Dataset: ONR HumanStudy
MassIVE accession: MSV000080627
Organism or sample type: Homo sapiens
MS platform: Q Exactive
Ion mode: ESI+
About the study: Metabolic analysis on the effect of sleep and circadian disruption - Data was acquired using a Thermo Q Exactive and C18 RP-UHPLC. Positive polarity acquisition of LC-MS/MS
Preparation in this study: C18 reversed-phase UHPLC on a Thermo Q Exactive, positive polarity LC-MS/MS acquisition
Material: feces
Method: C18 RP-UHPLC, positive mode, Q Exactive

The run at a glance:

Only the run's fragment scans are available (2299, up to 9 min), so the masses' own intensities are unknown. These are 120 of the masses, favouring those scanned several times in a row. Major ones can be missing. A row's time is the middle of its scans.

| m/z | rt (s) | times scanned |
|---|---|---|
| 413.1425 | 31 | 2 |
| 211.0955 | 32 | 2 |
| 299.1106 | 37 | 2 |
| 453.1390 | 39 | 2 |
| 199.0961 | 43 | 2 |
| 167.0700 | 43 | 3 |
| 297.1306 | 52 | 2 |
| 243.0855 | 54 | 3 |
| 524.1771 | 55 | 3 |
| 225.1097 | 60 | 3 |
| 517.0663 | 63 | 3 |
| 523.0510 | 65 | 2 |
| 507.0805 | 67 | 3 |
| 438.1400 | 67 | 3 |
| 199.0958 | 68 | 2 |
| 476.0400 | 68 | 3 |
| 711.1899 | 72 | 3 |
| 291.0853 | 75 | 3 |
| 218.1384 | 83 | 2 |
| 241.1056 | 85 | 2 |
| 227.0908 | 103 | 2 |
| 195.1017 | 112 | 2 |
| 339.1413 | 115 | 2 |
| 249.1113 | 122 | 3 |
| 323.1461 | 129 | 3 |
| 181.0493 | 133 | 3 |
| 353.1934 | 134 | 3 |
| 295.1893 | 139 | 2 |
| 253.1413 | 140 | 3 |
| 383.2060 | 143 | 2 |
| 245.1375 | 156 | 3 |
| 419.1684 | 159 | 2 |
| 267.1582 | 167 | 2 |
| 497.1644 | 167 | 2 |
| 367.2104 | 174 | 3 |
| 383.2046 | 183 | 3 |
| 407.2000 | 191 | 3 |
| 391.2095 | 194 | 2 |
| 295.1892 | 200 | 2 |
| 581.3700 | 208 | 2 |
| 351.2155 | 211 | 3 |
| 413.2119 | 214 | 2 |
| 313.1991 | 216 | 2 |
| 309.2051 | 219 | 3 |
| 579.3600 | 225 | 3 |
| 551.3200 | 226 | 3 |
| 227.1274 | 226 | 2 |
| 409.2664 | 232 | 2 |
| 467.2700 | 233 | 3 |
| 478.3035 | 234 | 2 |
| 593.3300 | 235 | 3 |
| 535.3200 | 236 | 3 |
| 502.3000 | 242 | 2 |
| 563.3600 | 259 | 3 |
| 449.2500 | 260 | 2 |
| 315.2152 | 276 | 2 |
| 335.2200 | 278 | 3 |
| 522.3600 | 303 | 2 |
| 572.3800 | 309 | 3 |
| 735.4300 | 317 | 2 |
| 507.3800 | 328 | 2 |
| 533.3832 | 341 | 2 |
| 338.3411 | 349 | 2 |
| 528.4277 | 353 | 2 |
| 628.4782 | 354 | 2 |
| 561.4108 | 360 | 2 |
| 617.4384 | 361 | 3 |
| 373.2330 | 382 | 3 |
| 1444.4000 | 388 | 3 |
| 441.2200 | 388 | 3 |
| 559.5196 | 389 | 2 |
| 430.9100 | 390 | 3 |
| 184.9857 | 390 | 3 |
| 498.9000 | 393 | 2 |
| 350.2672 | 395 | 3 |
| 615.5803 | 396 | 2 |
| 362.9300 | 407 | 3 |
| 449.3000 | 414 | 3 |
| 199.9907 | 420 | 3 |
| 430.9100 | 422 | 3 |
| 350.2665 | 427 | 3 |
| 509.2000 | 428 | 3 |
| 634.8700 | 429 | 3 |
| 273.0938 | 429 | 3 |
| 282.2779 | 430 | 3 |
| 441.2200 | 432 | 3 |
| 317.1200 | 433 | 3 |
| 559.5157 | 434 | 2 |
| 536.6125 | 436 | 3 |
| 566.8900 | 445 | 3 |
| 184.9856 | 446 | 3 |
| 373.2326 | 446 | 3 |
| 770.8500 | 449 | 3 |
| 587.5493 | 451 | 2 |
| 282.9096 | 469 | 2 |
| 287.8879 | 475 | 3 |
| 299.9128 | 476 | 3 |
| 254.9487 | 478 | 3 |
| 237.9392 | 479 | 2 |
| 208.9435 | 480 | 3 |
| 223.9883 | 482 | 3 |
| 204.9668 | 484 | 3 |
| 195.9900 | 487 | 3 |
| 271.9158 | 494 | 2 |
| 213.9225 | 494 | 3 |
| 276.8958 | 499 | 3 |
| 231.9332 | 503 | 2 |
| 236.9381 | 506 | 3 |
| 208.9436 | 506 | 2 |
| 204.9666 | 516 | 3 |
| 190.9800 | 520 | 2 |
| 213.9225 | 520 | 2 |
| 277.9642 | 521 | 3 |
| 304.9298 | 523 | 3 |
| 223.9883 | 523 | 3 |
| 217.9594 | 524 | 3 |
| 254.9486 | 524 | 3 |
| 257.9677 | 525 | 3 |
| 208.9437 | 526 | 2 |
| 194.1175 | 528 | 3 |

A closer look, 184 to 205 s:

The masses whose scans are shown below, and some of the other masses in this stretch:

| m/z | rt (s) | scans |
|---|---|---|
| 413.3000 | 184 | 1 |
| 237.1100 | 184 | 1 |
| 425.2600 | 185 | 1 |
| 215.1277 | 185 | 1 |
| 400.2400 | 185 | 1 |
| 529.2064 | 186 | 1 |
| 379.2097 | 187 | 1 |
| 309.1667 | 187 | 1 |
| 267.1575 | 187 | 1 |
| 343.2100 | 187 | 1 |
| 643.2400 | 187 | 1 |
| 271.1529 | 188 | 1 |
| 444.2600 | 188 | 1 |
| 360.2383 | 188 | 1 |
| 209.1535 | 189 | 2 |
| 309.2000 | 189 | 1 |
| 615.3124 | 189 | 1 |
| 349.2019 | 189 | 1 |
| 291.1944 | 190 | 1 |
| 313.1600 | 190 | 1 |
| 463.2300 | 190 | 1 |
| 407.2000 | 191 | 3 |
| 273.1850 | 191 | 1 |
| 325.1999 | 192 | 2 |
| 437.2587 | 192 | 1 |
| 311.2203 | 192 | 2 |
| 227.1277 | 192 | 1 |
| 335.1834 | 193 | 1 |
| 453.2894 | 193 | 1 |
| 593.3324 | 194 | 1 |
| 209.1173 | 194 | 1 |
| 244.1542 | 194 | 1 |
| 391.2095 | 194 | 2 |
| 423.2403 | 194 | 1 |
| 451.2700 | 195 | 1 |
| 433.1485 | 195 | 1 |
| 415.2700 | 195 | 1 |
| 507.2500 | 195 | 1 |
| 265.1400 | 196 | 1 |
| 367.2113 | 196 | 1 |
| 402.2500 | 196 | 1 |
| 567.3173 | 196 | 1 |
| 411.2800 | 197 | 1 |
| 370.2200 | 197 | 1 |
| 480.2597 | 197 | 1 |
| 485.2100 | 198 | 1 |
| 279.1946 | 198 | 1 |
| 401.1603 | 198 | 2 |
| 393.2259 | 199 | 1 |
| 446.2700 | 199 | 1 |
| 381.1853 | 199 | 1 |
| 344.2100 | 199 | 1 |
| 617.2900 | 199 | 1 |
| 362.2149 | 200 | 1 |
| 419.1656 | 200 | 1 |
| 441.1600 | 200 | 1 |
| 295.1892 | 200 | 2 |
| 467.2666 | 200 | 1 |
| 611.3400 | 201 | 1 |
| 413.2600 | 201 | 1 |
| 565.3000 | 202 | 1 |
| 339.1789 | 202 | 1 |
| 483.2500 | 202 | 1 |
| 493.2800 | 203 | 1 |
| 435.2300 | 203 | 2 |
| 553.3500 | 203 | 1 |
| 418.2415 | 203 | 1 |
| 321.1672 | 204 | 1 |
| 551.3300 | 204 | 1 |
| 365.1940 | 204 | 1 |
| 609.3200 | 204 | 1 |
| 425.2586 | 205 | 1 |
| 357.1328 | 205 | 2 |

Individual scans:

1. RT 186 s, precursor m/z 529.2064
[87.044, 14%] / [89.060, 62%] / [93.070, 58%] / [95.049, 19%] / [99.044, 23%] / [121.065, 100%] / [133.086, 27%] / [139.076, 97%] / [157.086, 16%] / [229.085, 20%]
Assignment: Small ions: 93.070 C7H9+, 89.060 C4H9O2+, 87.044 C4H7O2+. Formula: undetermined. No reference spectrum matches.

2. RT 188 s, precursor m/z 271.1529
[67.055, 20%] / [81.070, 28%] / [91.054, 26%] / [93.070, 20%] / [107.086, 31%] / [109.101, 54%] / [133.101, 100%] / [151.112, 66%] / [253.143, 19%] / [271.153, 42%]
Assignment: Composition C14H23O5+; not identified further.
Peaks:
- 67.055 = C5H7+
- 81.070 = C6H9+
- 91.054 = C7H7+
- 93.070 = C7H9+
- 107.086 = C8H11+
- 109.101 = C8H13+
- 151.112 = C10H15O+
- 253.143 = C14H21O4+
- 271.153 = precursor

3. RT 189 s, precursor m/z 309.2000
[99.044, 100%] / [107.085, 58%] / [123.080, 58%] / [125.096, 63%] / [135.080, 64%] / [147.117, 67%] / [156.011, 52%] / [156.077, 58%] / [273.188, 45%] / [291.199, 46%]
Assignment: Small ions: 147.117 C11H15+, 107.085 C8H11+. Formula: undetermined. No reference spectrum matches.

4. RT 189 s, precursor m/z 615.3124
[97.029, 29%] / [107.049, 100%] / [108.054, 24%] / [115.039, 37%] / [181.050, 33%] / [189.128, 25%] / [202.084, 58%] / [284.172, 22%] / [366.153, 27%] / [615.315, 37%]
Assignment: Tentatively Urobilinogen, CCC1=C(C)C(Cc2[nH]c(Cc3[nH]c(CC4NC(=O)C(C)=C4CC)c(C)c3CCC(=O)O)c(CCC(=O)O)c2C)NC1=O (C33H44N4O6, [M+Na]+). A better scan would help confirm this.
Peaks:
- 97.029 = C5H5O2+
- 107.049 = C7H7O+
- 115.039 = C5H7O3+
- 189.128 = C13H17O+
- 202.084 = C10H13NNaO2+
- 284.172 = C15H23N3NaO+
- 615.315 = precursor
Possible structures for C33H44N4O6 [M+Na]+ (probability):
- Urobilinogen, CCC1=C(C)C(Cc2[nH]c(Cc3[nH]c(CC4NC(=O)C(C)=C4CC)c(C)c3CCC(=O)O)c(CCC(=O)O)c2C)NC1=O, p=52%
- CCC1=C(C)C(Cc2[nH]c(Cc3[nH]c(CC4NC(=O)C(CC)=C4C)c(C)c3CCC(=O)O)c(CCC(=O)O)c2C)NC1=O, p=3%
- other, p=45%

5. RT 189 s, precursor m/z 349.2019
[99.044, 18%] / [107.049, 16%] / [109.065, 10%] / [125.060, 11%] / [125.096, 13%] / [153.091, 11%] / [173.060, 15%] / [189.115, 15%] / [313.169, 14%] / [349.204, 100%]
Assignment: Candidate ion formulas, none certain: C20H29O5+ 0.13. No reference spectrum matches.

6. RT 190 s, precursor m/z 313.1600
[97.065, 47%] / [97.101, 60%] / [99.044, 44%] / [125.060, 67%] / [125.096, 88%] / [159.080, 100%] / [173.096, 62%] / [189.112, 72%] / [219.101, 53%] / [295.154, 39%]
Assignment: Small ions: 97.101 C7H13+. Formula: undetermined. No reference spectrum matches.

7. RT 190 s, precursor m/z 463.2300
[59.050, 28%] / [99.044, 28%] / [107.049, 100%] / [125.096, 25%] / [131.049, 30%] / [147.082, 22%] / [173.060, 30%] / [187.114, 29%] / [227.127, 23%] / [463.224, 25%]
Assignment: Tentatively OCC1OC(OC(CCCCc2ccc(O)cc2)CCc2ccc(O)cc2)C(O)C(O)C1O or a related isomer (C25H34O8, [M+H]+). A better scan would help confirm this.
Peaks:
- 59.050 = C3H7O+
- 99.044 = C5H7O2+
- 107.049 = C7H7O+
- 131.049 = C9H7O+
- 173.060 = C11H9O2+
- 227.127 = C12H19O4+

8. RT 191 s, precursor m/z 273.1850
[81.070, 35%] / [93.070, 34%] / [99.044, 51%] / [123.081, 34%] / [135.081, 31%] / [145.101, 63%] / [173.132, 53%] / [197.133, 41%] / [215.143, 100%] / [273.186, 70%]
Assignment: Composition C18H25O2+; not identified further. This ion alone may not settle the call.
Peaks:
- 81.070 = C6H9+
- 93.070 = C7H9+
- 99.044 = C5H7O2+
- 145.101 = C11H13+
- 173.132 = C13H17+
- 197.133 = C15H17+
- 215.143 = C15H19O+
- 273.186 = precursor

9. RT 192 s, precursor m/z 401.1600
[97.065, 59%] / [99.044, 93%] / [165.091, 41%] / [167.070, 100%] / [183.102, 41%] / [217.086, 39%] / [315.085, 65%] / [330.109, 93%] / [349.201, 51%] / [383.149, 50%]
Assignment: Ion formula probably C22H25O7+.
Peaks:
- 97.065 = C6H9O+
- 99.044 = C5H7O2+
- 165.091 = C10H13O2+
- 167.070 = C9H11O3+
- 183.102 = C10H15O3+
- 217.086 = C13H13O3+
- 315.085 = C17H15O6+
- 330.109 = C18H18O6+•
- 383.149 = C22H23O6+

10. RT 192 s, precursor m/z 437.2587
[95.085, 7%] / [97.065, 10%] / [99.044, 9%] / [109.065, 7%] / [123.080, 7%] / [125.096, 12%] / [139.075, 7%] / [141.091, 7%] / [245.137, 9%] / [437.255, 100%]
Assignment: Small ions: 95.085 C7H11+. Candidate ion formulas, none certain: C18H37N4O8+ 0.19. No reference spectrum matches.

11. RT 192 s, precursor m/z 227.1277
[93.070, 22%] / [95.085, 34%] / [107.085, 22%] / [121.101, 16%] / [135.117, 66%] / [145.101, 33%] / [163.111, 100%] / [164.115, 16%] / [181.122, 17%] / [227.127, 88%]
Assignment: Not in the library, but it fragments like Dodecanedioic acid (O=C(O)CCCCCCCCCCC(=O)O) offset by -4.0313 = -H4. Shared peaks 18, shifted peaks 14. So [M+H]+ of C12H18O4. Treat the relationship as a lead only.
Peaks:
- 93.070 = C7H9+
- 95.085 = C7H11+
- 107.085 = C8H11+
- 135.117 = C10H15+
- 145.101 = C11H13+
- 163.111 = C11H15O+
- 181.122 = C11H17O2+
- 227.127 = precursor

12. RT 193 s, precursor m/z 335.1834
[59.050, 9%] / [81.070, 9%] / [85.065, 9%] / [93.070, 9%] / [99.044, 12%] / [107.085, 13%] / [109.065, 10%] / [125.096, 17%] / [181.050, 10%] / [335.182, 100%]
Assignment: Likely formula C17H28O5 ([M+Na]+, ion C17H28NaO5+). A better scan would help confirm this.
Peaks:
- 59.050 = C3H7O+
- 81.070 = C6H9+
- 85.065 = C5H9O+
- 93.070 = C7H9+
- 99.044 = C5H7O2+
- 107.085 = C8H11+
- 109.065 = C7H9O+
- 181.050 = C9H9O4+
- 335.182 = precursor

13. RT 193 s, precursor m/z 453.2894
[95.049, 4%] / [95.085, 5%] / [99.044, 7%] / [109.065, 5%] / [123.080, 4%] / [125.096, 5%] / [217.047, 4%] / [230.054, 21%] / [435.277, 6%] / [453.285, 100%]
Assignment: Neutral losses: H2O to 435.277. Small ions: 95.085 C7H11+. Candidate ion formulas, none certain: C23H41N4O3S+ 0.29. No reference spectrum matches.

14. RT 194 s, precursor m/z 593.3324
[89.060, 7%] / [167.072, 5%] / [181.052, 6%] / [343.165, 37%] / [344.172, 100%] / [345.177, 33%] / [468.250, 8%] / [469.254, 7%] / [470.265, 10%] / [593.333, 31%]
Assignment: Comes out with scan 4, and together they fit one molecule, C33H44N4O6, as [M+Na]+ there and [M+H]+ here. The ion is then C33H45N4O6+.
Peaks:
- 343.165 = C19H23N2O4+
- 344.172 = C19H24N2O4+•
- 470.265 = C26H36N3O5+
- 593.333 = precursor
Possible structures for C33H44N4O6 [M+H]+ (probability):
- Urobilinogen, CCC1=C(C)C(Cc2[nH]c(Cc3[nH]c(CC4NC(=O)C(C)=C4CC)c(C)c3CCC(=O)O)c(CCC(=O)O)c2C)NC1=O, p=49%
- CCC=C(C)C(CC1=NC(=Cc2[nH]c(CC3NC(=O)C(C)=C3CC)c(C)c2CCC(=O)O)C(CCC(=O)O)=C1C)NC=O, p=4%
- other, p=47%

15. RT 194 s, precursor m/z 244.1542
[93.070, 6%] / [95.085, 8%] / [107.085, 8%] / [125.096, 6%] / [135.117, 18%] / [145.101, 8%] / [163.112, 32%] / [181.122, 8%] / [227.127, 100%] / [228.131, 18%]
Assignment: Appears at about the same time as scan 11, and the two masses fit one molecule, C12H18O4, as [M+H]+ there and [M+NH4]+ here. The ion is then C12H22NO4+.
Peaks:
- 93.070 = C7H9+
- 95.085 = C7H11+
- 107.085 = C8H11+
- 135.117 = C10H15+
- 145.101 = C11H13+
- 163.112 = C11H15O+
- 181.122 = C11H17O2+
- 227.127 = C12H19O4+

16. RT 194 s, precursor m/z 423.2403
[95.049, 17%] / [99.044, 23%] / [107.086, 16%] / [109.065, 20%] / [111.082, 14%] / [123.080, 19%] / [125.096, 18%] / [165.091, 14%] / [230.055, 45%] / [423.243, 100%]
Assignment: Ion formula probably C19H36NO9+. What was isolated is the M+1 isotope of that ion.

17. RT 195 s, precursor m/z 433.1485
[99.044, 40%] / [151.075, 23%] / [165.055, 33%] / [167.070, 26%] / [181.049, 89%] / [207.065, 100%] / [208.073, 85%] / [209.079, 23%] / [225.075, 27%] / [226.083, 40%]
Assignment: Likely formula C22H24O9 ([M+H]+, ion C22H25O9+).
Peaks:
- 99.044 = C5H7O2+
- 151.075 = C9H11O2+
- 165.055 = C9H9O3+
- 167.070 = C9H11O3+
- 181.049 = C9H9O4+
- 207.065 = C11H11O4+
- 208.073 = C11H12O4+•
- 225.075 = C11H13O5+
- 226.083 = C11H14O5+•
Possible structures for C22H24O9 [M+H]+ (probability):
- COc1cc(C(C)=O)ccc1OC(CO)C(=O)c1cc(OC)c(OC(C)=O)c(OC)c1, p=12%
- COc1cc(C(=O)C(CO)Oc2c(OC)cc(C=CC=O)cc2OC)cc(OC)c1O (in silico), p=11%
- other, p=77%

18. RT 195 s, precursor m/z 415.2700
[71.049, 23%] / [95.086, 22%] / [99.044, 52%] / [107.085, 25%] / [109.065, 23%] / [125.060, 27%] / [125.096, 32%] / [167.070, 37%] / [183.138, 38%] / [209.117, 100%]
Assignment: Small ions: 107.085 C8H11+, 95.086 C7H11+. Candidate ion formulas, none certain: C22H39O7+ 0.47. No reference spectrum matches.

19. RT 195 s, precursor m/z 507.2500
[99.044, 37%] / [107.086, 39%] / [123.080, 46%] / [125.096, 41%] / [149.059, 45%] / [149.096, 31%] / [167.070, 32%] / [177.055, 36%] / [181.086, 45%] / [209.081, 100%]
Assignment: Small ions: 107.086 C8H11+. Formula: undetermined. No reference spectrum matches.

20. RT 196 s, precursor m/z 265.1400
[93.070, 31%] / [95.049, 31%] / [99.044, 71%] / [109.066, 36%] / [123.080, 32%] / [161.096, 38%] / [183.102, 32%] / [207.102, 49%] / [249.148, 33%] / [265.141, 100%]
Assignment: Ion formula probably C13H22NaO4+. This ion alone may not settle the call.
Peaks:
- 93.070 = C7H9+
- 95.049 = C6H7O+
- 99.044 = C5H7O2+
- 109.066 = C7H9O+
- 161.096 = C11H13O+
- 183.102 = C10H15O3+
- 265.141 = precursor

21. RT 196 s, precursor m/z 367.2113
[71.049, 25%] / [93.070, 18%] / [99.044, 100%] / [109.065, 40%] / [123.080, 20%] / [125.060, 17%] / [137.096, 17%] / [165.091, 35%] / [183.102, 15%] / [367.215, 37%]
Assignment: Ion formula probably C20H31O6+.
Peaks:
- 71.049 = C4H7O+
- 93.070 = C7H9+
- 99.044 = C5H7O2+
- 109.065 = C7H9O+
- 125.060 = C7H9O2+
- 137.096 = C9H13O+
- 165.091 = C10H13O2+
- 183.102 = C10H15O3+
- 367.215 = precursor

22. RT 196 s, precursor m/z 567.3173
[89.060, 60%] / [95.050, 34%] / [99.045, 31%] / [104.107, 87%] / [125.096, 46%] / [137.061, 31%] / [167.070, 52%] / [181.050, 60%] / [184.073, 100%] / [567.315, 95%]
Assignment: Small ions: 104.107 C5H14NO+, 99.045 C5H7O2+, 95.050 C6H7O+, 89.060 C4H9O2+. Formula: undetermined. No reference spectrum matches.

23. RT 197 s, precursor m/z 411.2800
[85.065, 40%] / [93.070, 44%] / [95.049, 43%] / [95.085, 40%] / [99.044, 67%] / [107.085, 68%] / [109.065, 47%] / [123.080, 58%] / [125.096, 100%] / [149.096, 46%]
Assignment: Small ions: 107.085 C8H11+, 95.085 C7H11+, 93.070 C7H9+. Formula: undetermined. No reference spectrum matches.

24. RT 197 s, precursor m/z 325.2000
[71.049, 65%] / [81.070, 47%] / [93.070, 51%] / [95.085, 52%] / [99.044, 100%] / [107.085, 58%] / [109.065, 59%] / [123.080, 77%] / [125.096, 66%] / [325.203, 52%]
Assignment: Composition C18H29O5+; not identified further.
Peaks:
- 71.049 = C4H7O+
- 81.070 = C6H9+
- 93.070 = C7H9+
- 95.085 = C7H11+
- 99.044 = C5H7O2+
- 107.085 = C8H11+
- 109.065 = C7H9O+
- 325.203 = precursor

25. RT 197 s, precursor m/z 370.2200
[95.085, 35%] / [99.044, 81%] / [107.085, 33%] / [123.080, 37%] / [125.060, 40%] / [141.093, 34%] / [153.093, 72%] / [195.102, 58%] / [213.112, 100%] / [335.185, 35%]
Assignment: Small ions: 107.085 C8H11+, 95.085 C7H11+. Formula: undetermined. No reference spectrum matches.

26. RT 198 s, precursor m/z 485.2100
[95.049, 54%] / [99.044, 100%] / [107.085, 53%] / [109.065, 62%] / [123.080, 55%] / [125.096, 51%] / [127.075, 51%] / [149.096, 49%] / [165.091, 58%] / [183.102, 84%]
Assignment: Small ions: 107.085 C8H11+. Formula: undetermined. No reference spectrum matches.

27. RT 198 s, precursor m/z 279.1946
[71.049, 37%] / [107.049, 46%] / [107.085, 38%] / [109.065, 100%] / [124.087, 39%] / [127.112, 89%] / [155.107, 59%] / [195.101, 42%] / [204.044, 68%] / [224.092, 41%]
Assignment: Composition C17H27O3+; not identified further.
Peaks:
- 71.049 = C4H7O+
- 107.049 = C7H7O+
- 107.085 = C8H11+
- 109.065 = C7H9O+
- 127.112 = C8H15O+
- 155.107 = C9H15O2+
- 195.101 = C11H15O3+

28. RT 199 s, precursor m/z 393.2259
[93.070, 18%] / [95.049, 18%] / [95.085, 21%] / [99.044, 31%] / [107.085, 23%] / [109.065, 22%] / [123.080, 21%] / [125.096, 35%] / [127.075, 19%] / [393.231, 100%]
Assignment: Small ions: 107.085 C8H11+, 95.085 C7H11+, 93.070 C7H9+. Candidate ion formulas, none certain: C22H33O6+ 0.50. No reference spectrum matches.

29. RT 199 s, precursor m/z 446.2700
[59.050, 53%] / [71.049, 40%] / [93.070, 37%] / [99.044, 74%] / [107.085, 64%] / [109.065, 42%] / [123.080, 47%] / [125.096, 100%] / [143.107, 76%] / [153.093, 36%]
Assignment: Likely formula C22H36O8 ([M+NH4]+, ion C22H40NO8+).
Peaks:
- 59.050 = C3H7O+
- 71.049 = C4H7O+
- 93.070 = C7H9+
- 99.044 = C5H7O2+
- 107.085 = C8H11+
- 109.065 = C7H9O+
- 143.107 = C8H15O2+
Possible structures for C22H36O8 [M+NH4]+ (probability):
- CC1(C)OCC(C2OC(C)(C)OC2C=CC2OC(C)(C)OC2C2COC(C)(C)O2)O1, p=11%
- CCOC(=O)CC1OC2CC3OC4COC(C)(C)OC4CCC3OC2(C)CC1(C)O, p=3%
- other, p=86%

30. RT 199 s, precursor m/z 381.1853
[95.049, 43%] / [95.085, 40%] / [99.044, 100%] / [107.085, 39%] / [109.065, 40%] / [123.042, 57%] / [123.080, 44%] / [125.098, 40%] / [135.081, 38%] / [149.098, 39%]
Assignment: Small ions: 107.085 C8H11+, 95.085 C7H11+. Formula: undetermined. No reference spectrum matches.

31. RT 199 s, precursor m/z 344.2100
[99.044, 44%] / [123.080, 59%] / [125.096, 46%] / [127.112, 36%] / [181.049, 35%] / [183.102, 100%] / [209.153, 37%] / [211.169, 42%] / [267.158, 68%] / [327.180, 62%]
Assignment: Formula: undetermined. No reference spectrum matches.

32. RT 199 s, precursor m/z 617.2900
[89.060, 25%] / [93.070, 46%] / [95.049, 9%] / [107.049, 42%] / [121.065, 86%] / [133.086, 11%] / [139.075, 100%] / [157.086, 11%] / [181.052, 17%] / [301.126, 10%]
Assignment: Ion formula probably C33H45O11+.
Peaks:
- 89.060 = C4H9O2+
- 93.070 = C7H9+
- 95.049 = C6H7O+
- 107.049 = C7H7O+
- 121.065 = C8H9O+
- 139.075 = C8H11O2+
- 157.086 = C8H13O3+
- 301.126 = C14H21O7+

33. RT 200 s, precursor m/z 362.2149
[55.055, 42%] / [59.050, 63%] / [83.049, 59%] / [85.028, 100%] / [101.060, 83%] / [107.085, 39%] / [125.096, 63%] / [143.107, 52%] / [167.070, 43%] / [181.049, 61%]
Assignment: Small ions: 107.085 C8H11+, 85.028 C4H5O2+, 59.050 C3H7O+, 55.055 C4H7+. Candidate ion formulas, none certain: C17H32NO7+ 0.33. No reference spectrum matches.

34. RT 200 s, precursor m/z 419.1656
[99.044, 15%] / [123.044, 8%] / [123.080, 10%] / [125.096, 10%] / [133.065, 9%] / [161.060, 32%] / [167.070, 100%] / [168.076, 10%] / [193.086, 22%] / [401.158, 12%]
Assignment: Candidate ion formulas, none certain: C17H27N2O10+ 0.75; C20H28NaO8+ 0.08. The first would be C17H26N2O10 as [M+H]+. If C17H27N2O10+: fragment formulas: 401.158 C17H25N2O9+, 193.086 C11H13O3+, 167.070 C9H11O3+, 161.060 C10H9O2+, 133.065 C9H9O+, 123.044 C7H7O2+, 99.044 C5H7O2+. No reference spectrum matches.

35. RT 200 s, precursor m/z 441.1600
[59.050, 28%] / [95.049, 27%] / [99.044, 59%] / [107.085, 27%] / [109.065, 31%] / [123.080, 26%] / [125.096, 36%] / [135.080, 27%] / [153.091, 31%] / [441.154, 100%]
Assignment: Candidate ion formulas, none certain: C17H29O13+ 0.60. If C17H29O13+: assigned product ions: 109.065 C7H9O+, 107.085 C8H11+, 99.044 C5H7O2+, 95.049 C6H7O+, 59.050 C3H7O+. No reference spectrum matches.

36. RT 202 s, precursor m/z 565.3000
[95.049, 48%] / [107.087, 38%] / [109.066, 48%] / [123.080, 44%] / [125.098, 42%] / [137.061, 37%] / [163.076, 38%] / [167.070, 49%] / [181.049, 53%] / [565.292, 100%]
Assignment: Small ions: 107.087 C8H11+. Formula: undetermined. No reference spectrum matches.

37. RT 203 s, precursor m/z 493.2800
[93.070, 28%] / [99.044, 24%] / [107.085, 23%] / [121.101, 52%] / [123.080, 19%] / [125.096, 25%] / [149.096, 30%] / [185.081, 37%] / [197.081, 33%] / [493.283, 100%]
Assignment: Ion formula probably C27H41O8+.
Peaks:
- 93.070 = C7H9+
- 99.044 = C5H7O2+
- 107.085 = C8H11+
- 185.081 = C9H13O4+
- 197.081 = C10H13O4+
- 493.283 = precursor
Possible structures for C27H40O8 [M+H]+ (probability):
- Desoxycorticosterone glucoside, CC12CCC(=O)C=C1CCC1C2CCC2(C)C(C(=O)COC3OC(CO)C(O)C(O)C3O)CCC12, p=19%
- COC1=CC(C)=CC(C)C(=O)C(C)CC(C)=CC=CC(OC)C(C(C)C(O)C(C)C(=O)O)OC1=O, p=3%
- other, p=78%

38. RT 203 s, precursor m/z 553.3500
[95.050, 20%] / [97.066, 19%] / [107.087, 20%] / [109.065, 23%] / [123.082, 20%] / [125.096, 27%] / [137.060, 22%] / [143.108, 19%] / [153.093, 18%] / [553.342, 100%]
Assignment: Small ions: 107.087 C8H11+, 97.066 C6H9O+, 95.050 C6H7O+. Formula: undetermined. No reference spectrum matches.

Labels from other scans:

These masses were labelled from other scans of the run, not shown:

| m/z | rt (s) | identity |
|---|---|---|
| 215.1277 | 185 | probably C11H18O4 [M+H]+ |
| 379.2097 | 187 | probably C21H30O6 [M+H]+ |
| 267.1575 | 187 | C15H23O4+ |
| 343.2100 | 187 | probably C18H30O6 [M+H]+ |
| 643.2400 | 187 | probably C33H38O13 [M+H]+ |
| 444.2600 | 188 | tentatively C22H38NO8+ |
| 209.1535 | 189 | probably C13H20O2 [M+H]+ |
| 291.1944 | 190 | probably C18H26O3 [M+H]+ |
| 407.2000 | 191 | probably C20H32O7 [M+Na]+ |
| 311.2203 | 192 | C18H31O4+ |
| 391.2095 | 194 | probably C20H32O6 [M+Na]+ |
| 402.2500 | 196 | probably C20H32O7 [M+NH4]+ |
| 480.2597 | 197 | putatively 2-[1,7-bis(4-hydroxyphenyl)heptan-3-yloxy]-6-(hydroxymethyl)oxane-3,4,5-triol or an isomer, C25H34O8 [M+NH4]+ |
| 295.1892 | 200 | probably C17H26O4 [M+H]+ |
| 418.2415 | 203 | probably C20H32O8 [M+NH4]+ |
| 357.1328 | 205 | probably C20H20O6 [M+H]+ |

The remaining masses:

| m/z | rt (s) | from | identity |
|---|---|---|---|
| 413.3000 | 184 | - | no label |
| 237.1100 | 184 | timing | probably [M+Na]+ of the molecule that gives 215.1277 (C11H18O4) |
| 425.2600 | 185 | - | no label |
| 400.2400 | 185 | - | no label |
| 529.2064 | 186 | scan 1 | no label |
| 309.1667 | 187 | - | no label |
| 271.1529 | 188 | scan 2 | C14H23O5+ |
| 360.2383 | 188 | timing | probably [M+NH4]+ of the molecule that gives 343.2100 (C18H30O6) |
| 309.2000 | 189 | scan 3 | no label |
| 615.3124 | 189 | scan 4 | tentatively Urobilinogen, C33H44N4O6 [M+Na]+ |
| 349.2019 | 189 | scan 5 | no label |
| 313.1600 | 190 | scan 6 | no label |
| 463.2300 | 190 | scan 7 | tentatively OCC1OC(OC(CCCCc2ccc(O)cc2)CCc2ccc(O)cc2)C(O)C(O)C1O or an isomer, C25H34O8 [M+H]+ |
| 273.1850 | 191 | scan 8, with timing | probably [M+H-H2O]+ of the molecule that gives 291.1944 (C18H26O3) |
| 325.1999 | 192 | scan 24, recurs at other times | C18H29O5+ (perhaps background, or a peak's tail) |
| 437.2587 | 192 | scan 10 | no label |
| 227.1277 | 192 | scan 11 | probably C12H18O4 [M+H]+ |
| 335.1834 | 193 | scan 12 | probably C17H28O5 [M+Na]+ |
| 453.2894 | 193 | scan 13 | no label |
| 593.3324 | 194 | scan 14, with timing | probably [M+H]+ of the molecule that gives 615.3124 (tentatively Urobilinogen) |
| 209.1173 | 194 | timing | probably [M+H-H2O]+ of the molecule that gives 227.1277 (C12H18O4) |
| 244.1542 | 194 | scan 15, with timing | probably [M+NH4]+ of the molecule that gives 227.1277 (C12H18O4) |
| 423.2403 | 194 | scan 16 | perhaps an isotope peak of C19H36NO9+ |
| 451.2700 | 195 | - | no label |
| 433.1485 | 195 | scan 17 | probably C22H24O9 [M+H]+ |
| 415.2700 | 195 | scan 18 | no label |
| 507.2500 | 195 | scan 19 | no label |
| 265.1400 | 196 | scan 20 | tentatively C13H22NaO4+ |
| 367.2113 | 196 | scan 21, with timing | probably [M+H-H2O]+ of the molecule that gives 402.2500 (C20H32O7) |
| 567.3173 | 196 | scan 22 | no label |
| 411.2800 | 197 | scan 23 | no label |
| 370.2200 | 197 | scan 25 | no label |
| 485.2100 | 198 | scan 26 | no label |
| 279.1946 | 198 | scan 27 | C17H27O3+ |
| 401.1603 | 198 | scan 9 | tentatively C22H25O7+ |
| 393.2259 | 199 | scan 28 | no label |
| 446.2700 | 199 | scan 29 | probably C22H36O8 [M+NH4]+ |
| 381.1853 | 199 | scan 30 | no label |
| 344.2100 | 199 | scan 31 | no label |
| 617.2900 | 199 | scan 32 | tentatively C33H45O11+ |
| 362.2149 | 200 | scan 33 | no label |
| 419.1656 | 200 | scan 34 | no label |
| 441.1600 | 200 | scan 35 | no label |
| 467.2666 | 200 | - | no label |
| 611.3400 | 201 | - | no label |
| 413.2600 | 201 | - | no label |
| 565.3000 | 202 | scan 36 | no label |
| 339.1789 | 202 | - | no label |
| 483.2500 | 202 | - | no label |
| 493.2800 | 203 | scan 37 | tentatively C27H41O8+ |
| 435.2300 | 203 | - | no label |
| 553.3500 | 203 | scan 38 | no label |
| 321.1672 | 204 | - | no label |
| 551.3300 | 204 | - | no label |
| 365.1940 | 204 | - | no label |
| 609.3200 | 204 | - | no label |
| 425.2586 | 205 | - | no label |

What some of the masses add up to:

- At 185 s, 2 masses probably come from one molecule, C11H18O4: 215.1277 [M+H]+ and 237.1100 [M+Na]+.
- At 187 s, 2 masses probably come from one molecule, C18H30O6: 343.2100 [M+H]+ and 360.2383 [M+NH4]+.
- At 189 s, 2 masses probably come from one molecule, tentatively Urobilinogen (C33H44N4O6): 615.3124 [M+Na]+ and 593.3324 [M+H]+.
- At 190 s, 2 masses probably come from one molecule, C18H26O3: 291.1944 [M+H]+ and 273.1850 [M+H-H2O]+.
- At 192 s, 3 masses probably come from one molecule, C12H18O4: 227.1277 [M+H]+, 244.1542 [M+NH4]+ and 209.1173 [M+H-H2O]+.
- At 196 s, 2 masses probably come from one molecule, C20H32O7: 402.2500 [M+NH4]+ and 367.2113 [M+H-H2O]+.